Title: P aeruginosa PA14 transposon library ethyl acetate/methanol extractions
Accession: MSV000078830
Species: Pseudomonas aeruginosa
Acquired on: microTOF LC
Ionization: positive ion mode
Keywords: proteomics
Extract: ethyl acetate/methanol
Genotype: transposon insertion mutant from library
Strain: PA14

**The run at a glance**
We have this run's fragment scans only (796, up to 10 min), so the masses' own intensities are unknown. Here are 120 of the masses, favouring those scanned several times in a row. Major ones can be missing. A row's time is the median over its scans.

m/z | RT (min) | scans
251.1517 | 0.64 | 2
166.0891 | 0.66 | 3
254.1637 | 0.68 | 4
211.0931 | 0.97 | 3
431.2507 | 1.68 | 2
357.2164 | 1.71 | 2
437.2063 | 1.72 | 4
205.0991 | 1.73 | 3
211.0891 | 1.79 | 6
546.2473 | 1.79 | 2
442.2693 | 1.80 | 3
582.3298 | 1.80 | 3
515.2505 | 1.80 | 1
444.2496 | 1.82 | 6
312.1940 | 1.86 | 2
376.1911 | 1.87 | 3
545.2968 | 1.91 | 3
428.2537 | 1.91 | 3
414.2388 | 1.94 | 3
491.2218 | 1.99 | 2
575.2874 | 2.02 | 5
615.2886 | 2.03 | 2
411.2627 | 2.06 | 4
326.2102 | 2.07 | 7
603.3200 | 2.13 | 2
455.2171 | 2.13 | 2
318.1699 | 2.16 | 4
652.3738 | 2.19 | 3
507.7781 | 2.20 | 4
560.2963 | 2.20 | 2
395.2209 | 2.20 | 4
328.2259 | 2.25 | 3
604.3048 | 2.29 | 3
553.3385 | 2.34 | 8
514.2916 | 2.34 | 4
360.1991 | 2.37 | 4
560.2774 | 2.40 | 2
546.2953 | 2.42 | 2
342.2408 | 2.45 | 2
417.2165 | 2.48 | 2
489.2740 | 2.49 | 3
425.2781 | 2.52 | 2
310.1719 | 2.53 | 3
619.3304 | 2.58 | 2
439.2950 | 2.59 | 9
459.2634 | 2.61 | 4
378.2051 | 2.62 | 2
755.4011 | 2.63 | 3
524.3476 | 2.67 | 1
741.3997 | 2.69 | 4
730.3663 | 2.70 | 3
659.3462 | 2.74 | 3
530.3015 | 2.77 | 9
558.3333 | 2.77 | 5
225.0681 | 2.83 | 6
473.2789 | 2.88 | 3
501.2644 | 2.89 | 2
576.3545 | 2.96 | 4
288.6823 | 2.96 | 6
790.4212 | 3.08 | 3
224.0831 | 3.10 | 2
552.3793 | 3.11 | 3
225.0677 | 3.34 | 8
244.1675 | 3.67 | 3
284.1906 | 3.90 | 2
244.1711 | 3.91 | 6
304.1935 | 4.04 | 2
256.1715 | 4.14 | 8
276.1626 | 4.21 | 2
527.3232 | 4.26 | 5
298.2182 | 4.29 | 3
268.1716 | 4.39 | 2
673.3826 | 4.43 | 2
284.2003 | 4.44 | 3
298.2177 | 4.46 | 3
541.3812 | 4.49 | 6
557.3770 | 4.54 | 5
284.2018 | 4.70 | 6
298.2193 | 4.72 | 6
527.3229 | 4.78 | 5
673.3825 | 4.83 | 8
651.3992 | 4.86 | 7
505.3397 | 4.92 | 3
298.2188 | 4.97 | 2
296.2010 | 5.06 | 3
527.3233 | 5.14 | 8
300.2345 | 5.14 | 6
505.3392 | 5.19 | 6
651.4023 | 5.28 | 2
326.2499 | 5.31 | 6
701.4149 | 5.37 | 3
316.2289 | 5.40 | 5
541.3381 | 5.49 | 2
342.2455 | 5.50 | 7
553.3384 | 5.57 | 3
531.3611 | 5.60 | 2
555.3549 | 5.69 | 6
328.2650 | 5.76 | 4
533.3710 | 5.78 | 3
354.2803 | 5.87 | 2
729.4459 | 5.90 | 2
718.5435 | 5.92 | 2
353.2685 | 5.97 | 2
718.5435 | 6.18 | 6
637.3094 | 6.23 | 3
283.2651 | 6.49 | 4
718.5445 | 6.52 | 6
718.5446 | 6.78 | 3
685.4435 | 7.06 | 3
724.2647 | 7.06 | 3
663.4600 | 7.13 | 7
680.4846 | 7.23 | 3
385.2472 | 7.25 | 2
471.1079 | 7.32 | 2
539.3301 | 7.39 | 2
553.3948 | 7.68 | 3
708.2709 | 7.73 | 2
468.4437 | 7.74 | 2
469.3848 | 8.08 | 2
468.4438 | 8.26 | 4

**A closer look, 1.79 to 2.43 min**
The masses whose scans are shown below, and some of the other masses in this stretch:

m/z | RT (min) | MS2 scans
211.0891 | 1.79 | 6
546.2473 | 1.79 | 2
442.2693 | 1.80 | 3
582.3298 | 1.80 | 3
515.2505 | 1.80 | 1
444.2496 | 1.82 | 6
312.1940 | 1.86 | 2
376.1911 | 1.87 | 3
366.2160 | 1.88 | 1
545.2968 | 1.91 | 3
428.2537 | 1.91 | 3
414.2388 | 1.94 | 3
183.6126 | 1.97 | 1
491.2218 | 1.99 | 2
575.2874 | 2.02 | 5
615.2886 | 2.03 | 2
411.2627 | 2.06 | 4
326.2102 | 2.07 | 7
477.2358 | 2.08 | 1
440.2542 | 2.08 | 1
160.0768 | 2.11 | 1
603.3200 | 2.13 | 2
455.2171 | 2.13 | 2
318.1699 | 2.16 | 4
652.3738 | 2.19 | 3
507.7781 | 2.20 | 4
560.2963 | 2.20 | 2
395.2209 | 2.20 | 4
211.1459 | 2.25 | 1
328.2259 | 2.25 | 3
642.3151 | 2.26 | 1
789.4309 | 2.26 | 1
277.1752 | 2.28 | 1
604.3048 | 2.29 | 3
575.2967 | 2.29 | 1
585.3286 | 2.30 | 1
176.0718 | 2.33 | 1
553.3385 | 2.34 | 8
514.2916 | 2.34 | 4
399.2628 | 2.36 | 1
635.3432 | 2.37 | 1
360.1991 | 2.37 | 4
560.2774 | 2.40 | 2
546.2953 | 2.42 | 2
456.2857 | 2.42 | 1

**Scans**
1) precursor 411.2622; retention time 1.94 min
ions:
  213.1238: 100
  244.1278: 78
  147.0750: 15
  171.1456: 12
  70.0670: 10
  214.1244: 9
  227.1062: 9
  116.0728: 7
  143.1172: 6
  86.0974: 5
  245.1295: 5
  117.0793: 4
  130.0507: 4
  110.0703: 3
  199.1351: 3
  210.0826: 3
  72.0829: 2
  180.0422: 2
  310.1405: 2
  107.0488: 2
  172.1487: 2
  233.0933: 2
Tentatively CC(C)C(N)C(=O)NC(C(=O)N1CCCC1C(=O)N1CCCC1C(=O)O)C(C)C or a related isomer (C20H34N4O5, [M+H]+). (p = 0.69).
Peaks: m/z 70.0670 C4H8N+ | m/z 86.0974 C5H12N+ | m/z 143.1172 C7H15N2O+ | m/z 147.0750 C5H11N2O3+ | m/z 213.1238 C10H17N2O3+ | m/z 244.1278 C10H18N3O4+

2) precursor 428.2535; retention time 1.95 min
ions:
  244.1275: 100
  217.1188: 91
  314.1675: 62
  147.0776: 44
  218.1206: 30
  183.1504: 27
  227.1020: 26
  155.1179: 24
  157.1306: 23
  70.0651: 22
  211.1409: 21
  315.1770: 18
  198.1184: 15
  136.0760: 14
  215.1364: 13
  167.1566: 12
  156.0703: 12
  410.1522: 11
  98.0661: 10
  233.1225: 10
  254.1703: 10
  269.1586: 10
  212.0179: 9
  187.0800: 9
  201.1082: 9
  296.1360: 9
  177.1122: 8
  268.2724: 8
Ion C19H34N5O6+, likely [M+H]+ of C19H33N5O6; structure open. A better scan would help confirm this. (p = 0.79).
Structure candidates for C19H33N5O6 [M+H]+, most likely first: CCC(C)C(NC(=O)C(C)N)C(=O)N1CCCC1C(=O)NC(CCC(N)=O)C(=O)O (in silico): 9% | CC(C)CC(NC(=O)C(C)N)C(=O)N1CCCC1C(=O)NC(CCC(N)=O)C(=O)O (in silico): 6% | none of these: 85%
Peaks: m/z 70.0651 C4H8N+ | m/z 136.0760 C8H10NO+ | m/z 147.0776 C5H11N2O3+ | m/z 155.1179 C8H15N2O+ | m/z 183.1504 C10H19N2O+ | m/z 211.1409 C6H19N4O4+ | m/z 217.1188 C9H17N2O4+ | m/z 227.1020 C10H15N2O4+ | m/z 233.1225 C8H17N4O4+ | m/z 254.1703 C9H24N3O5+ | m/z 268.2724 C16H34N3+ | m/z 269.1586 C12H21N4O3+ | m/z 314.1675 C14H24N3O5+ | m/z 315.1770 C16H27O6+

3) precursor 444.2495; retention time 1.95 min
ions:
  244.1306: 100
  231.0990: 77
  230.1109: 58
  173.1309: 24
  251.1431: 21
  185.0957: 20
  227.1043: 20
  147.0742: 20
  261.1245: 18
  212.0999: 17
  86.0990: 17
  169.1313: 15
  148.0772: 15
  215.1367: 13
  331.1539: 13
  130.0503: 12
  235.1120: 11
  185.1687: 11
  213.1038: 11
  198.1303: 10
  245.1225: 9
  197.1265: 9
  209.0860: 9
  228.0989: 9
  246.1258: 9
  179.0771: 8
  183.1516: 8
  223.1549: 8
Ion C19H34N5O7+, likely [M+H]+ of C19H33N5O7; structure open. A better scan would help confirm this. (p = 0.90).
Structure candidates for C19H33N5O7 [M+H]+, most likely first: CC(C)C(NC(=O)C(N)C(C)O)C(=O)N1CCCC1C(=O)NC(CCC(N)=O)C(=O)O (in silico): 7% | CCC(C)C(NC(=O)C(N)CO)C(=O)N1CCCC1C(=O)NC(CCC(N)=O)C(=O)O (in silico): 5% | none of these: 88%
Peaks: m/z 130.0503 C5H8NO3+ | m/z 148.0772 C9H10NO+ | m/z 173.1309 C13H17+ | m/z 179.0771 C4H11N4O4+ | m/z 185.0957 C13H13O+ | m/z 209.0860 C5H13N4O5+ | m/z 213.1038 C13H13N2O+ | m/z 228.0989 C9H14N3O4+ | m/z 245.1225 C9H17N4O4+

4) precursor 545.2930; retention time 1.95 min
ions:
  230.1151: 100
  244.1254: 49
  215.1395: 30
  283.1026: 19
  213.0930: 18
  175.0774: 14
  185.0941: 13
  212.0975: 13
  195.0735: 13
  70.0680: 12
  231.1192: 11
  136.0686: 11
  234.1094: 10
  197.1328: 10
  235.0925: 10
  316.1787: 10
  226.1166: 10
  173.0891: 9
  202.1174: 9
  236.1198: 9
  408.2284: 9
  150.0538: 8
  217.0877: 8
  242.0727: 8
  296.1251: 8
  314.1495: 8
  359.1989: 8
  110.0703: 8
Ion C23H41N6O9+, likely [M+H]+ of C23H40N6O9; structure open. (p = 0.93). Class: Carboxylic acids and derivatives. A better scan would help confirm this.
Structure candidates for C23H40N6O9 [M+H]+, most likely first: CC(C)C(NC(=O)C1CCCN1C(=O)C(NC(=O)C(CCC(N)=O)NC(=O)C(N)C(C)O)C(C)O)C(=O)O (in silico): 19% | none of these: 81%
Peaks: m/z 110.0703 C5H8N3+ | m/z 150.0538 C8H8NO2+ | m/z 175.0774 C11H11O2+ | m/z 195.0735 C4H11N4O5+ | m/z 197.1328 C15H17+ | m/z 202.1174 C8H16N3O3+ | m/z 215.1395 C10H19N2O3+ | m/z 234.1094 C8H16N3O5+ | m/z 236.1198 C15H14N3+ | m/z 244.1254 C5H18N5O6+ | m/z 314.1495 C12H20N5O5+

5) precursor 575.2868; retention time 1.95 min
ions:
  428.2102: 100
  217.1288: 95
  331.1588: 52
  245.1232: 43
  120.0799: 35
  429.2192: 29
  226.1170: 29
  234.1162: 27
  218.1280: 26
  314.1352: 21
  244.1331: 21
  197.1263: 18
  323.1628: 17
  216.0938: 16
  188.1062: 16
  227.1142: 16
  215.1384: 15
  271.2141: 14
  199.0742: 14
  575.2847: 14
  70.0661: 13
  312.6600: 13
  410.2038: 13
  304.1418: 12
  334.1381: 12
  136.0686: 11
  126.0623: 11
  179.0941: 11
Tentatively NC(=O)CCC(NC(=O)C1CCCN1C(=O)C1CCCN1C(=O)C(N)Cc1ccccc1)C(=O)NC(CO)C(=O)O or a related isomer (C27H38N6O8, [M+H]+). A better scan would help confirm this. (p = 0.69).
Peaks: m/z 70.0661 C4H8N+ | m/z 120.0799 C8H10N+ | m/z 188.1062 C12H14NO+ | m/z 215.1384 C10H19N2O3+ | m/z 217.1288 C8H17N4O3+ | m/z 218.1280 C12H16N3O+ | m/z 244.1331 C15H18NO2+ | m/z 429.2192 C20H33N2O8+ | m/z 575.2847 C27H39N6O8+ precursor

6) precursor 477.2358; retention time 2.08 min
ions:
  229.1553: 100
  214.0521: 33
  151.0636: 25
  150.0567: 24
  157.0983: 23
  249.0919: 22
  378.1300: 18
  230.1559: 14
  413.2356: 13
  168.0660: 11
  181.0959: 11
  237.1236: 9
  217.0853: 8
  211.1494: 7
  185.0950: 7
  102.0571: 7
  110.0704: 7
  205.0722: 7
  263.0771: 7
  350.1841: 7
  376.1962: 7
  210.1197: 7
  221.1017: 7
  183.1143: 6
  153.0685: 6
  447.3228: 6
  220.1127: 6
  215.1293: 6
Ion C20H37N4O7S+, likely [M+H]+ of C20H36N4O7S; structure open. A better scan would help confirm this. (p = 0.73).
Peaks: m/z 110.0704 C5H8N3+ | m/z 157.0983 C7H13N2O2+ | m/z 168.0660 C8H10NO3+ | m/z 181.0959 C9H13N2O2+ | m/z 183.1143 C9H15N2O2+ | m/z 185.0950 C13H13O+ | m/z 217.0853 C13H13O3+ | m/z 229.1553 C11H21N2O3+ | m/z 237.1236 C12H17N2O3+ | m/z 378.1300 C14H24N3O7S+ (C6H13N lost)

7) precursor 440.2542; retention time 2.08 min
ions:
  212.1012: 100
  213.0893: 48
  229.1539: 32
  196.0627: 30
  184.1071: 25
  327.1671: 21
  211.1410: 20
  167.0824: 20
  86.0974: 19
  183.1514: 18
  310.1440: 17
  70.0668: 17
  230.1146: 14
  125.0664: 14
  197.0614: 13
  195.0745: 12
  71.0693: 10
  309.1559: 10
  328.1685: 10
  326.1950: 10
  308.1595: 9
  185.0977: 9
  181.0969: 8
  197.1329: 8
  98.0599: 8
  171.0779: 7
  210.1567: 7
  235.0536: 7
Ion C20H34N5O6+, likely [M+H]+ of C20H33N5O6; structure open. A better scan would help confirm this. (p = 0.73).
Peaks: m/z 70.0668 C4H8N+ | m/z 86.0974 C5H12N+ | m/z 98.0599 C5H8NO+ | m/z 167.0824 C8H11N2O2+ | m/z 171.0779 C7H11N2O3+ | m/z 181.0969 C9H13N2O2+ | m/z 184.1071 C8H14N3O2+ | m/z 185.0977 C13H13O+ | m/z 197.0614 C13H9O2+ | m/z 197.1329 C15H17+ | m/z 210.1567 C6H20N5O3+ | m/z 211.1410 C6H19N4O4+ | m/z 229.1539 C11H21N2O3+ | m/z 230.1146 C9H16N3O4+ | m/z 309.1559 C14H21N4O4+

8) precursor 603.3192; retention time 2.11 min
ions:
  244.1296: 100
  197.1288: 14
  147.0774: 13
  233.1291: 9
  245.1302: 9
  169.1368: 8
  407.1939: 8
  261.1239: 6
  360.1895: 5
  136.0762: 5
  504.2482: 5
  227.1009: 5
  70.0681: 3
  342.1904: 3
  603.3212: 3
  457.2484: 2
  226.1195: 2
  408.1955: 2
[M+H]+ of C29H42N6O8; probably CC(C)C(N)C(=O)N1CCCC1C(=O)NC(Cc1ccc(O)cc1)C(=O)N1CCCC1C(=O)NC(CCC(N)=O)C(=O)O or a near isomer. (p = 0.77).
Peaks: m/z 136.0762 C8H10NO+ | m/z 147.0774 C5H11N2O3+ | m/z 197.1288 C10H17N2O2+ | m/z 233.1291 C13H17N2O2+ | m/z 244.1296 C10H18N3O4+ | m/z 261.1239 C14H17N2O3+ | m/z 504.2482 C24H34N5O7+ (C5H9NO lost)

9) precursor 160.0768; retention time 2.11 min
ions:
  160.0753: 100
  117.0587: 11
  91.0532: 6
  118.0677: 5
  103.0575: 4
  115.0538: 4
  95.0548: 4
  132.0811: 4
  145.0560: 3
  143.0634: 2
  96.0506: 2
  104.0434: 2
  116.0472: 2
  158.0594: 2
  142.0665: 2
Ion C10H10NO+, likely [M+H]+ of C10H9NO; structure open.

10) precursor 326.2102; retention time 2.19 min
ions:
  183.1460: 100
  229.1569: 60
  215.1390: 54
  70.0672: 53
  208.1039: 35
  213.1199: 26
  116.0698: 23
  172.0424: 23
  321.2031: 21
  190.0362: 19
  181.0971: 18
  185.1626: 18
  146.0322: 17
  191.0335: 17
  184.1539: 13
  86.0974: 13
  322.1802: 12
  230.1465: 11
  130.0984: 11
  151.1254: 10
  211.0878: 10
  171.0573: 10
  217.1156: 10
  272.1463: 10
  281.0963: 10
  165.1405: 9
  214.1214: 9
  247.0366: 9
Ion formula C16H28N3O4+; adduct and structure open. A better scan would help confirm this.

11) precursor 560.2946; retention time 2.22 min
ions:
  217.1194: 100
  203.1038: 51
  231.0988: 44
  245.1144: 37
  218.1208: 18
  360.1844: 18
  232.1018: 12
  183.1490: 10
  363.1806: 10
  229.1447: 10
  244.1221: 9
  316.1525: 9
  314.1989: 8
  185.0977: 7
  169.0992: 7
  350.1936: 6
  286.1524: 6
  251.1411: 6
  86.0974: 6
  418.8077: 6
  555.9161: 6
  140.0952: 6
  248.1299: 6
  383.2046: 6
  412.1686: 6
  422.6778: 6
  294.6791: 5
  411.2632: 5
Ion C24H42N5O10+, likely [M+H]+ of C24H41N5O10; structure open. A better scan would help confirm this. (p = 0.92).
Structure candidates for C24H41N5O10 [M+H]+, most likely first: CCC(C)C(NC(=O)C(CCC(=O)O)NC(=O)C(N)C(C)O)C(=O)N1CCCC1C(=O)NC(C(=O)O)C(C)O (in silico): 11% | CC(C)CC(NC(=O)C(CCC(=O)O)NC(=O)C(N)C(C)O)C(=O)N1CCCC1C(=O)NC(C(=O)O)C(C)O (in silico): 7% | none of these: 82%
Peaks: m/z 86.0974 C5H12N+ | m/z 169.0992 C13H13+ | m/z 183.1490 C10H19N2O+ | m/z 185.0977 C13H13O+ | m/z 203.1038 C8H15N2O4+ | m/z 217.1194 C9H17N2O4+ | m/z 244.1221 C12H14N5O+ | m/z 248.1299 C14H18NO3+ | m/z 316.1525 C13H22N3O6+ | m/z 363.1806 C20H27O6+

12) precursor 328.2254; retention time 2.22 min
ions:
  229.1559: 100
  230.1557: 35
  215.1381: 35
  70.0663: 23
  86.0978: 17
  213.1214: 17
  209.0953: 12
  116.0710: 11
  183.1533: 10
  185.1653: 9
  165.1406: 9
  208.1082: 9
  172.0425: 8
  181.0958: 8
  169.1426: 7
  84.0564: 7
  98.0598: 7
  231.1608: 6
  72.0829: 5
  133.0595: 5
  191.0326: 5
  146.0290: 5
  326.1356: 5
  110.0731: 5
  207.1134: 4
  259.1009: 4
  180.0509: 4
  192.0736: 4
Best ion formula, uncertain: C16H30N3O4+. (p = 0.58).
Structure candidates for C16H29N3O4 [M+H]+, most likely first: CCC(C)C(NC(=O)C1CCCN1C(=O)C(N)C(C)C)C(=O)O: 15% | Diprotin B, CC(C)CC(NC(=O)C1CCCN1C(=O)C(N)C(C)C)C(=O)O: 11% | Ile-Pro-Val, CCC(C)C(N)C(=O)N1CCCC1C(=O)NC(C(=O)O)C(C)C: 8% | Val-Ile-Pro, CCC(C)C(NC(=O)C(N)C(C)C)C(=O)N1CCCC1C(=O)O: 4% | none of these: 62%
Peaks: m/z 70.0663 C4H8N+ | m/z 84.0564 C3H6N3+ | m/z 86.0978 C5H12N+ | m/z 98.0598 C5H8NO+ | m/z 116.0710 C5H10NO2+ | m/z 133.0595 C4H9N2O3+ | m/z 181.0958 C9H13N2O2+ | m/z 185.1653 C10H21N2O+ | m/z 213.1214 C10H17N2O3+ | m/z 215.1381 C10H19N2O3+ | m/z 229.1559 C11H21N2O3+ (C5H9NO lost) | m/z 230.1557 C15H20NO+

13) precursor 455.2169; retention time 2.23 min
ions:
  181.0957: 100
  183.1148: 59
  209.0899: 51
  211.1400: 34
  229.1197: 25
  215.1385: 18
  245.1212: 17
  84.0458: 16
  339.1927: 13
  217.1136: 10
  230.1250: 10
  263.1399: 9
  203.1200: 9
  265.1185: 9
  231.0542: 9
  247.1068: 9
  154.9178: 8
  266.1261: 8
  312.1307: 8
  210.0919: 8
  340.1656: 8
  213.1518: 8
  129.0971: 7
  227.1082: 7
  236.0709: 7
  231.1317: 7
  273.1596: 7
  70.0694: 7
Ion C20H31N4O8+, likely [M+H]+ of C20H30N4O8; structure open. A better scan would help confirm this. (p = 0.86).
Structure candidates for C20H30N4O8 [M+H]+, most likely first: CC(C)C(NC(=O)C1CCCN1C(=O)C(CCC(=O)O)NC(=O)C1CCC(=O)N1)C(=O)O (in silico): 18% | none of these: 82%
Peaks: m/z 84.0458 C4H6NO+ | m/z 181.0957 C9H13N2O2+ | m/z 203.1200 C12H15N2O+ | m/z 211.1400 C6H19N4O4+ | m/z 215.1385 C10H19N2O3+ | m/z 227.1082 C15H15O2+ | m/z 231.1317 C10H19N2O4+ | m/z 236.0709 C15H10NO2+ | m/z 247.1068 C13H15N2O3+ | m/z 265.1185 C13H17N2O4+ | m/z 273.1596 C16H21N2O2+ | m/z 339.1927 C17H27N2O5+ | m/z 340.1656 C19H22N3O3+

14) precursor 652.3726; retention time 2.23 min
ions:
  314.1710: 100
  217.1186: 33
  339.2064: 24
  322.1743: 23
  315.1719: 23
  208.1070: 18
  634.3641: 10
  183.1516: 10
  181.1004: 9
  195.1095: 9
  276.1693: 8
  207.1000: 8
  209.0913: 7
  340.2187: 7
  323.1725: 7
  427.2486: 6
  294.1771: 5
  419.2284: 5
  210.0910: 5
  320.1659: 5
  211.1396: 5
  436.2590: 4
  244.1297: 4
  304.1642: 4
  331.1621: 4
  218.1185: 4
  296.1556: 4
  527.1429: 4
Ion C30H50N7O9+, likely [M+H]+ of C30H49N7O9; structure open. (p = 0.87). Class: Polypeptides.
Structure candidates for C30H49N7O9 [M+H]+, most likely first: CC(C)CC(NC(=O)C1CCCN1C(=O)C(N)CCC(N)=O)C(=O)N1CCCC1C(=O)N1CCCC1C(=O)NC(C(=O)O)C(C)O (in silico): 13% | none of these: 87%
Peaks: m/z 181.1004 C14H13+ | m/z 195.1095 C5H15N4O4+ | m/z 208.1070 C10H14N3O2+ | m/z 209.0913 C10H13N2O3+ | m/z 210.0910 C14H12NO+ | m/z 211.1396 C6H19N4O4+ | m/z 218.1185 C13H16NO2+ | m/z 294.1771 C10H24N5O5+ | m/z 296.1556 C9H22N5O6+ | m/z 340.2187 C12H30N5O6+

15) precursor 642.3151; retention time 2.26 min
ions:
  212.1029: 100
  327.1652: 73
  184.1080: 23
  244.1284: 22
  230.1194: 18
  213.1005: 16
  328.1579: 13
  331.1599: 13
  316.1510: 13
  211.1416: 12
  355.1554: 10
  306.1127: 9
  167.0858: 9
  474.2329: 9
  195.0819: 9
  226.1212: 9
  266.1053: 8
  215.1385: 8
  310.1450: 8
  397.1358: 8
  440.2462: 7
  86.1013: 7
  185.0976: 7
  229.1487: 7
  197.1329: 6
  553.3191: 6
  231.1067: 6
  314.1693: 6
Ion C27H44N7O11+, likely [M+H]+ of C27H43N7O11; structure open. (p = 0.88).
Peaks: m/z 167.0858 C13H11+ | m/z 184.1080 C8H14N3O2+ | m/z 197.1329 C15H17+ | m/z 212.1029 C9H14N3O3+ | m/z 215.1385 C10H19N2O3+

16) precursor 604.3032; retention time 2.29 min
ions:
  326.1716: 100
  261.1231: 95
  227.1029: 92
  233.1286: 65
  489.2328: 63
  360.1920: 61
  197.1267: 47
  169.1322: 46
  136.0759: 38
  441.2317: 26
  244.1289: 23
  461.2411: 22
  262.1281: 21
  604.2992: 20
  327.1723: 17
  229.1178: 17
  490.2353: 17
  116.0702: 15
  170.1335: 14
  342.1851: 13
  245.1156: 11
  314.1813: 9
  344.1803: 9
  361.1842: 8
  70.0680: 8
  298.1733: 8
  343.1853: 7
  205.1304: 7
Tentatively beta-casochemotide-1, CC(C)C(NC(=O)C1CCCN1C(=O)C(N)Cc1ccc(O)cc1)C(=O)NC(CCC(=O)O)C(=O)N1CCCC1C(=O)O or a related isomer (C29H41N5O9, [M+H]+). A better scan would help confirm this. (p = 0.60).
Peaks: m/z 116.0702 C5H10NO2+ | m/z 136.0759 C8H10NO+ | m/z 205.1304 C7H17N4O3+ | m/z 227.1029 C10H15N2O4+ | m/z 229.1178 C10H17N2O4+ | m/z 233.1286 C13H17N2O2+ | m/z 244.1289 C10H18N3O4+ | m/z 261.1231 C14H17N2O3+ | m/z 489.2328 C24H33N4O7+ | m/z 604.2992 C29H42N5O9+ precursor

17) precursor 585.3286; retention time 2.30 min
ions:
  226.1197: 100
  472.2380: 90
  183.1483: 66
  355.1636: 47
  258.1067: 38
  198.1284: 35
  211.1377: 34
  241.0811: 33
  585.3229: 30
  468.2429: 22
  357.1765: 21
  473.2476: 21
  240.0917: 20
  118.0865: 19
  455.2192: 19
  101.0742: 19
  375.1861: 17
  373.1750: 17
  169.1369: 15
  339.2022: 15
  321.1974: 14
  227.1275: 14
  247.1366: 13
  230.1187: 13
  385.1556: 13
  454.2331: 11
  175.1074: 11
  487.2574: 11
Ion C26H45N6O9+, likely [M+H]+ of C26H44N6O9; structure open. A better scan would help confirm this. (p = 0.81).
Structure candidates for C26H44N6O9 [M+H]+, most likely first: CCC(C)C(N)C(=O)N1CCCC1C(=O)NC(CCC(N)=O)C(=O)NC(CCC(=O)O)C(=O)NC(C(=O)O)C(C)C (in silico): 6% | CC(C)CC(N)C(=O)N1CCCC1C(=O)NC(CCC(N)=O)C(=O)NC(CCC(=O)O)C(=O)NC(C(=O)O)C(C)C (in silico): 4% | none of these: 90%
Peaks: m/z 118.0865 C5H12NO2+ | m/z 175.1074 C7H15N2O3+ | m/z 183.1483 C10H19N2O+ | m/z 198.1284 C14H16N+ | m/z 211.1377 C6H19N4O4+ | m/z 226.1197 C10H16N3O3+ | m/z 230.1187 C14H16NO2+ | m/z 240.0917 C5H14N5O6+ | m/z 321.1974 C21H25N2O+ | m/z 355.1636 C15H23N4O6+ | m/z 373.1750 C15H25N4O7+ | m/z 468.2429 C21H34N5O7+ | m/z 472.2380 C20H34N5O8+ | m/z 487.2574 C25H35N4O6+ | m/z 585.3229 C26H45N6O9+ precursor

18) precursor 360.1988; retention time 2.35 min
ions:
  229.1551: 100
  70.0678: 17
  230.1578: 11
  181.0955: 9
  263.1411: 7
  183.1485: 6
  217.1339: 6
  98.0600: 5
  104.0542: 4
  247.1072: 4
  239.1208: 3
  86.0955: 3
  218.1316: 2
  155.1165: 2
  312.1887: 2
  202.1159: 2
Ion C16H30N3O4S+, likely [M+H]+ of C16H29N3O4S; structure open. A better scan would help confirm this. (p = 0.78).
Structure candidates for C16H29N3O4S [M+H]+, most likely first: Met-Pro-Leu, CSCCC(N)C(=O)N1CCCC1C(=O)NC(CC(C)C)C(=O)O: 14% | Met-Pro-Ile, CCC(C)C(NC(=O)C1CCCN1C(=O)C(N)CCSC)C(=O)O: 12% | none of these: 74%
Peaks: m/z 98.0600 C5H8NO+ | m/z 104.0542 C4H10NS+ | m/z 181.0955 C9H13N2O2+ | m/z 183.1485 C10H19N2O+ | m/z 217.1339 C13H17N2O+ | m/z 229.1551 C11H21N2O3+

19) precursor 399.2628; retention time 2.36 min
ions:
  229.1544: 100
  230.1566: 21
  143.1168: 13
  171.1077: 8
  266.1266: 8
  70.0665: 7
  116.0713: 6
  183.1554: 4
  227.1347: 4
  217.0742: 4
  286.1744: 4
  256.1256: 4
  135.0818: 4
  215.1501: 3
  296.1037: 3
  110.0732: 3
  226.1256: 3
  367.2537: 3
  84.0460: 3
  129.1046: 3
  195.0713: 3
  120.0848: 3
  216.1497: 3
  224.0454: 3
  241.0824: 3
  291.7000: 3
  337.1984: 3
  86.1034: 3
Ion C19H35N4O5+, likely [M+H]+ of C19H34N4O5; structure open. A better scan would help confirm this. (p = 0.71).
Structure candidates for C19H34N4O5 [M+H]+, most likely first: CCC(C)C(NC(=O)C1CCCN1C(=O)C(NC(=O)C(C)N)C(C)C)C(=O)O: 12% | CCC(C)C(NC(=O)C1CCCN1C(=O)C(NC(=O)CN)C(C)CC)C(=O)O (in silico): 3% | none of these: 85%
Peaks: m/z 70.0665 C4H8N+ | m/z 116.0713 C5H10NO2+ | m/z 143.1168 C7H15N2O+ | m/z 227.1347 C6H19N4O5+ | m/z 229.1544 C11H21N2O3+

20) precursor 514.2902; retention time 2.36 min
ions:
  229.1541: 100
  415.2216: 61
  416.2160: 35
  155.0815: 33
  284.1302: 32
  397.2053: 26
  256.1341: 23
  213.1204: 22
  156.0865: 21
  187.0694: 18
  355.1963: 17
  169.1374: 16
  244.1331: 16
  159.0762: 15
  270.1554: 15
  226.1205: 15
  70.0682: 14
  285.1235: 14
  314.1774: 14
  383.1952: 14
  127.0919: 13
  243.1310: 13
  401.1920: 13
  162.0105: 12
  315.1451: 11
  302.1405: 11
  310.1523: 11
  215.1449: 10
Ion C23H40N5O8+, likely [M+H]+ of C23H39N5O8; structure open. A better scan would help confirm this. (p = 0.89).
Peaks: m/z 155.0815 C7H11N2O2+ | m/z 156.0865 C5H10N5O+ | m/z 159.0762 C6H11N2O3+ | m/z 213.1204 C5H17N4O5+ | m/z 215.1449 C15H19O+ | m/z 229.1541 C11H21N2O3+ | m/z 244.1331 C15H18NO2+ | m/z 256.1341 C16H18NO2+ | m/z 314.1774 C12H28NO8+ | m/z 315.1451 C15H23O7+ | m/z 355.1963 C16H27N4O5+ | m/z 397.2053 C18H29N4O6+ | m/z 401.1920 C18H29N2O8+

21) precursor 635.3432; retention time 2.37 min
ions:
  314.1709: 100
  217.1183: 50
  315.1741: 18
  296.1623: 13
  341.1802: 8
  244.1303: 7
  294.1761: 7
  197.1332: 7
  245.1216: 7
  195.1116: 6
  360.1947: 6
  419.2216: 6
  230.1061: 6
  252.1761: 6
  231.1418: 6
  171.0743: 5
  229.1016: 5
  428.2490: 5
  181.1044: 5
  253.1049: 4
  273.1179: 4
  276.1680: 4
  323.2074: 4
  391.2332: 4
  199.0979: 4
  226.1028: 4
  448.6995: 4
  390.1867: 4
Best ion formula, uncertain: C30H47N6O9+. This ion alone may not settle the call. (p = 0.72).
Peaks: m/z 195.1116 C10H15N2O2+ | m/z 197.1332 C15H17+ | m/z 226.1028 C6H16N3O6+ | m/z 230.1061 C11H12N5O+ | m/z 252.1761 C18H22N+ | m/z 294.1761 C10H24N5O5+ | m/z 314.1709 C14H24N3O5+ | m/z 428.2490 C19H34N5O6+

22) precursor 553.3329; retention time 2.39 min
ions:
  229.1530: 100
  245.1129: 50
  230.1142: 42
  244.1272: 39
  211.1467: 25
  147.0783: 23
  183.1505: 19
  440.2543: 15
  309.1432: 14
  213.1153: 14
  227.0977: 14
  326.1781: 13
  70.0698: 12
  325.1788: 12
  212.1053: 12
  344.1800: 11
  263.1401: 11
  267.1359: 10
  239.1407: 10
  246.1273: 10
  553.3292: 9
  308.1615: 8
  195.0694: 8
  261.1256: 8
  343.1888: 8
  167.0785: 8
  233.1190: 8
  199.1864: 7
Ion C26H45N6O7+, likely [M+H]+ of C26H44N6O7; structure open. A better scan would help confirm this. (p = 0.76).
Structure candidates for C26H44N6O7 [M+H]+, most likely first: CC(C)CC(N)C(=O)N1CCCC1C(=O)NC(C(=O)N1CCCC1C(=O)NC(CCC(N)=O)C(=O)O)C(C)C: 27% | CCC(C)C(N)C(=O)N1CCCC1C(=O)NC(C(=O)N1CCCC1C(=O)NC(CCC(N)=O)C(=O)O)C(C)C (in silico): 6% | none of these: 67%
Peaks: m/z 183.1505 C10H19N2O+ | m/z 211.1467 C16H19+ | m/z 227.0977 C5H15N4O6+ | m/z 229.1530 C11H21N2O3+ | m/z 230.1142 C9H16N3O4+ | m/z 233.1190 C14H17O3+ | m/z 246.1273 C18H16N+ | m/z 308.1615 C15H22N3O4+ | m/z 325.1788 C16H25N2O5+ | m/z 344.1800 C15H26N3O6+ | m/z 553.3292 C26H45N6O7+ precursor

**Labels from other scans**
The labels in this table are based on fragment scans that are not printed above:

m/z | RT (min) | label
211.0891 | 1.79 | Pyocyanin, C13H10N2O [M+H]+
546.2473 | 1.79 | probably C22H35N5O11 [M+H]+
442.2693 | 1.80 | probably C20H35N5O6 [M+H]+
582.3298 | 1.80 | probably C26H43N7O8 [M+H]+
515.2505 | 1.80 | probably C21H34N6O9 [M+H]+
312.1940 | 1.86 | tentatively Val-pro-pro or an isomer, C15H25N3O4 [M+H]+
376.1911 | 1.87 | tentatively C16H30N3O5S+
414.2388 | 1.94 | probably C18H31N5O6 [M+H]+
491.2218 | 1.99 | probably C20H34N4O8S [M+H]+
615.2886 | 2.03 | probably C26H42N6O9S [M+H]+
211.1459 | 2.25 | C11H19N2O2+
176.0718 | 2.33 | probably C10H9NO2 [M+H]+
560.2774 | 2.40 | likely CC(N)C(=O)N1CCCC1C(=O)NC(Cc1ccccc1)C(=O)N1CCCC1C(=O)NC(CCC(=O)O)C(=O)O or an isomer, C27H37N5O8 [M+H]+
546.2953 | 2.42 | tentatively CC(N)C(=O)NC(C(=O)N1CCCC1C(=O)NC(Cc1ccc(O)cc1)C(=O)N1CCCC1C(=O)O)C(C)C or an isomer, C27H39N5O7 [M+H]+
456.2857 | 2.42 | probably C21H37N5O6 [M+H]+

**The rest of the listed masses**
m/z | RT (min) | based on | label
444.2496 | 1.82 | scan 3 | probably C19H33N5O7 [M+H]+
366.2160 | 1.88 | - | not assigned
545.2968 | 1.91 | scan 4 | probably C23H40N6O9 [M+H]+
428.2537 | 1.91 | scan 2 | probably C19H33N5O6 [M+H]+
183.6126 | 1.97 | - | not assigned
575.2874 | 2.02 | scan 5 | tentatively NC(=O)CCC(NC(=O)C1CCCN1C(=O)C1CCCN1C(=O)C(N)Cc1ccccc1)C(=O)NC(CO)C(=O)O or an isomer, C27H38N6O8 [M+H]+
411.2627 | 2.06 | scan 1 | tentatively CC(C)C(N)C(=O)NC(C(=O)N1CCCC1C(=O)N1CCCC1C(=O)O)C(C)C or an isomer, C20H34N4O5 [M+H]+
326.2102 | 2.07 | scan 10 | probably C16H28N3O4+
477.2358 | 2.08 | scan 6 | probably C20H36N4O7S [M+H]+
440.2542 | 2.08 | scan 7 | probably C20H33N5O6 [M+H]+
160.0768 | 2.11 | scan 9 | probably C10H9NO [M+H]+
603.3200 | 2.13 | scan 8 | likely CC(C)C(N)C(=O)N1CCCC1C(=O)NC(Cc1ccc(O)cc1)C(=O)N1CCCC1C(=O)NC(CCC(N)=O)C(=O)O or an isomer, C29H42N6O8 [M+H]+
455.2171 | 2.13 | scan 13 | probably C20H30N4O8 [M+H]+
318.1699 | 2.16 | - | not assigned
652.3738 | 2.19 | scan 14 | probably C30H49N7O9 [M+H]+
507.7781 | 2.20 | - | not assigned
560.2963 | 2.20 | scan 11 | probably C24H41N5O10 [M+H]+
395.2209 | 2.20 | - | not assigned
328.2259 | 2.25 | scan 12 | tentatively C16H30N3O4+
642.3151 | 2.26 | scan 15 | probably C27H43N7O11 [M+H]+
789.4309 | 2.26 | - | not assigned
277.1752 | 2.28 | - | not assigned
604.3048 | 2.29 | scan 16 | tentatively beta-casochemotide-1 or an isomer, C29H41N5O9 [M+H]+
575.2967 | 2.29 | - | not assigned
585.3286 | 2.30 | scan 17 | probably C26H44N6O9 [M+H]+
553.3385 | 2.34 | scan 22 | probably C26H44N6O7 [M+H]+
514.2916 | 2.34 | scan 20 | probably C23H39N5O8 [M+H]+
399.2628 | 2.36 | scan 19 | probably C19H34N4O5 [M+H]+
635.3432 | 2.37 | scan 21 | tentatively C30H47N6O9+
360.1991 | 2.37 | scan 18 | probably C16H29N3O4S [M+H]+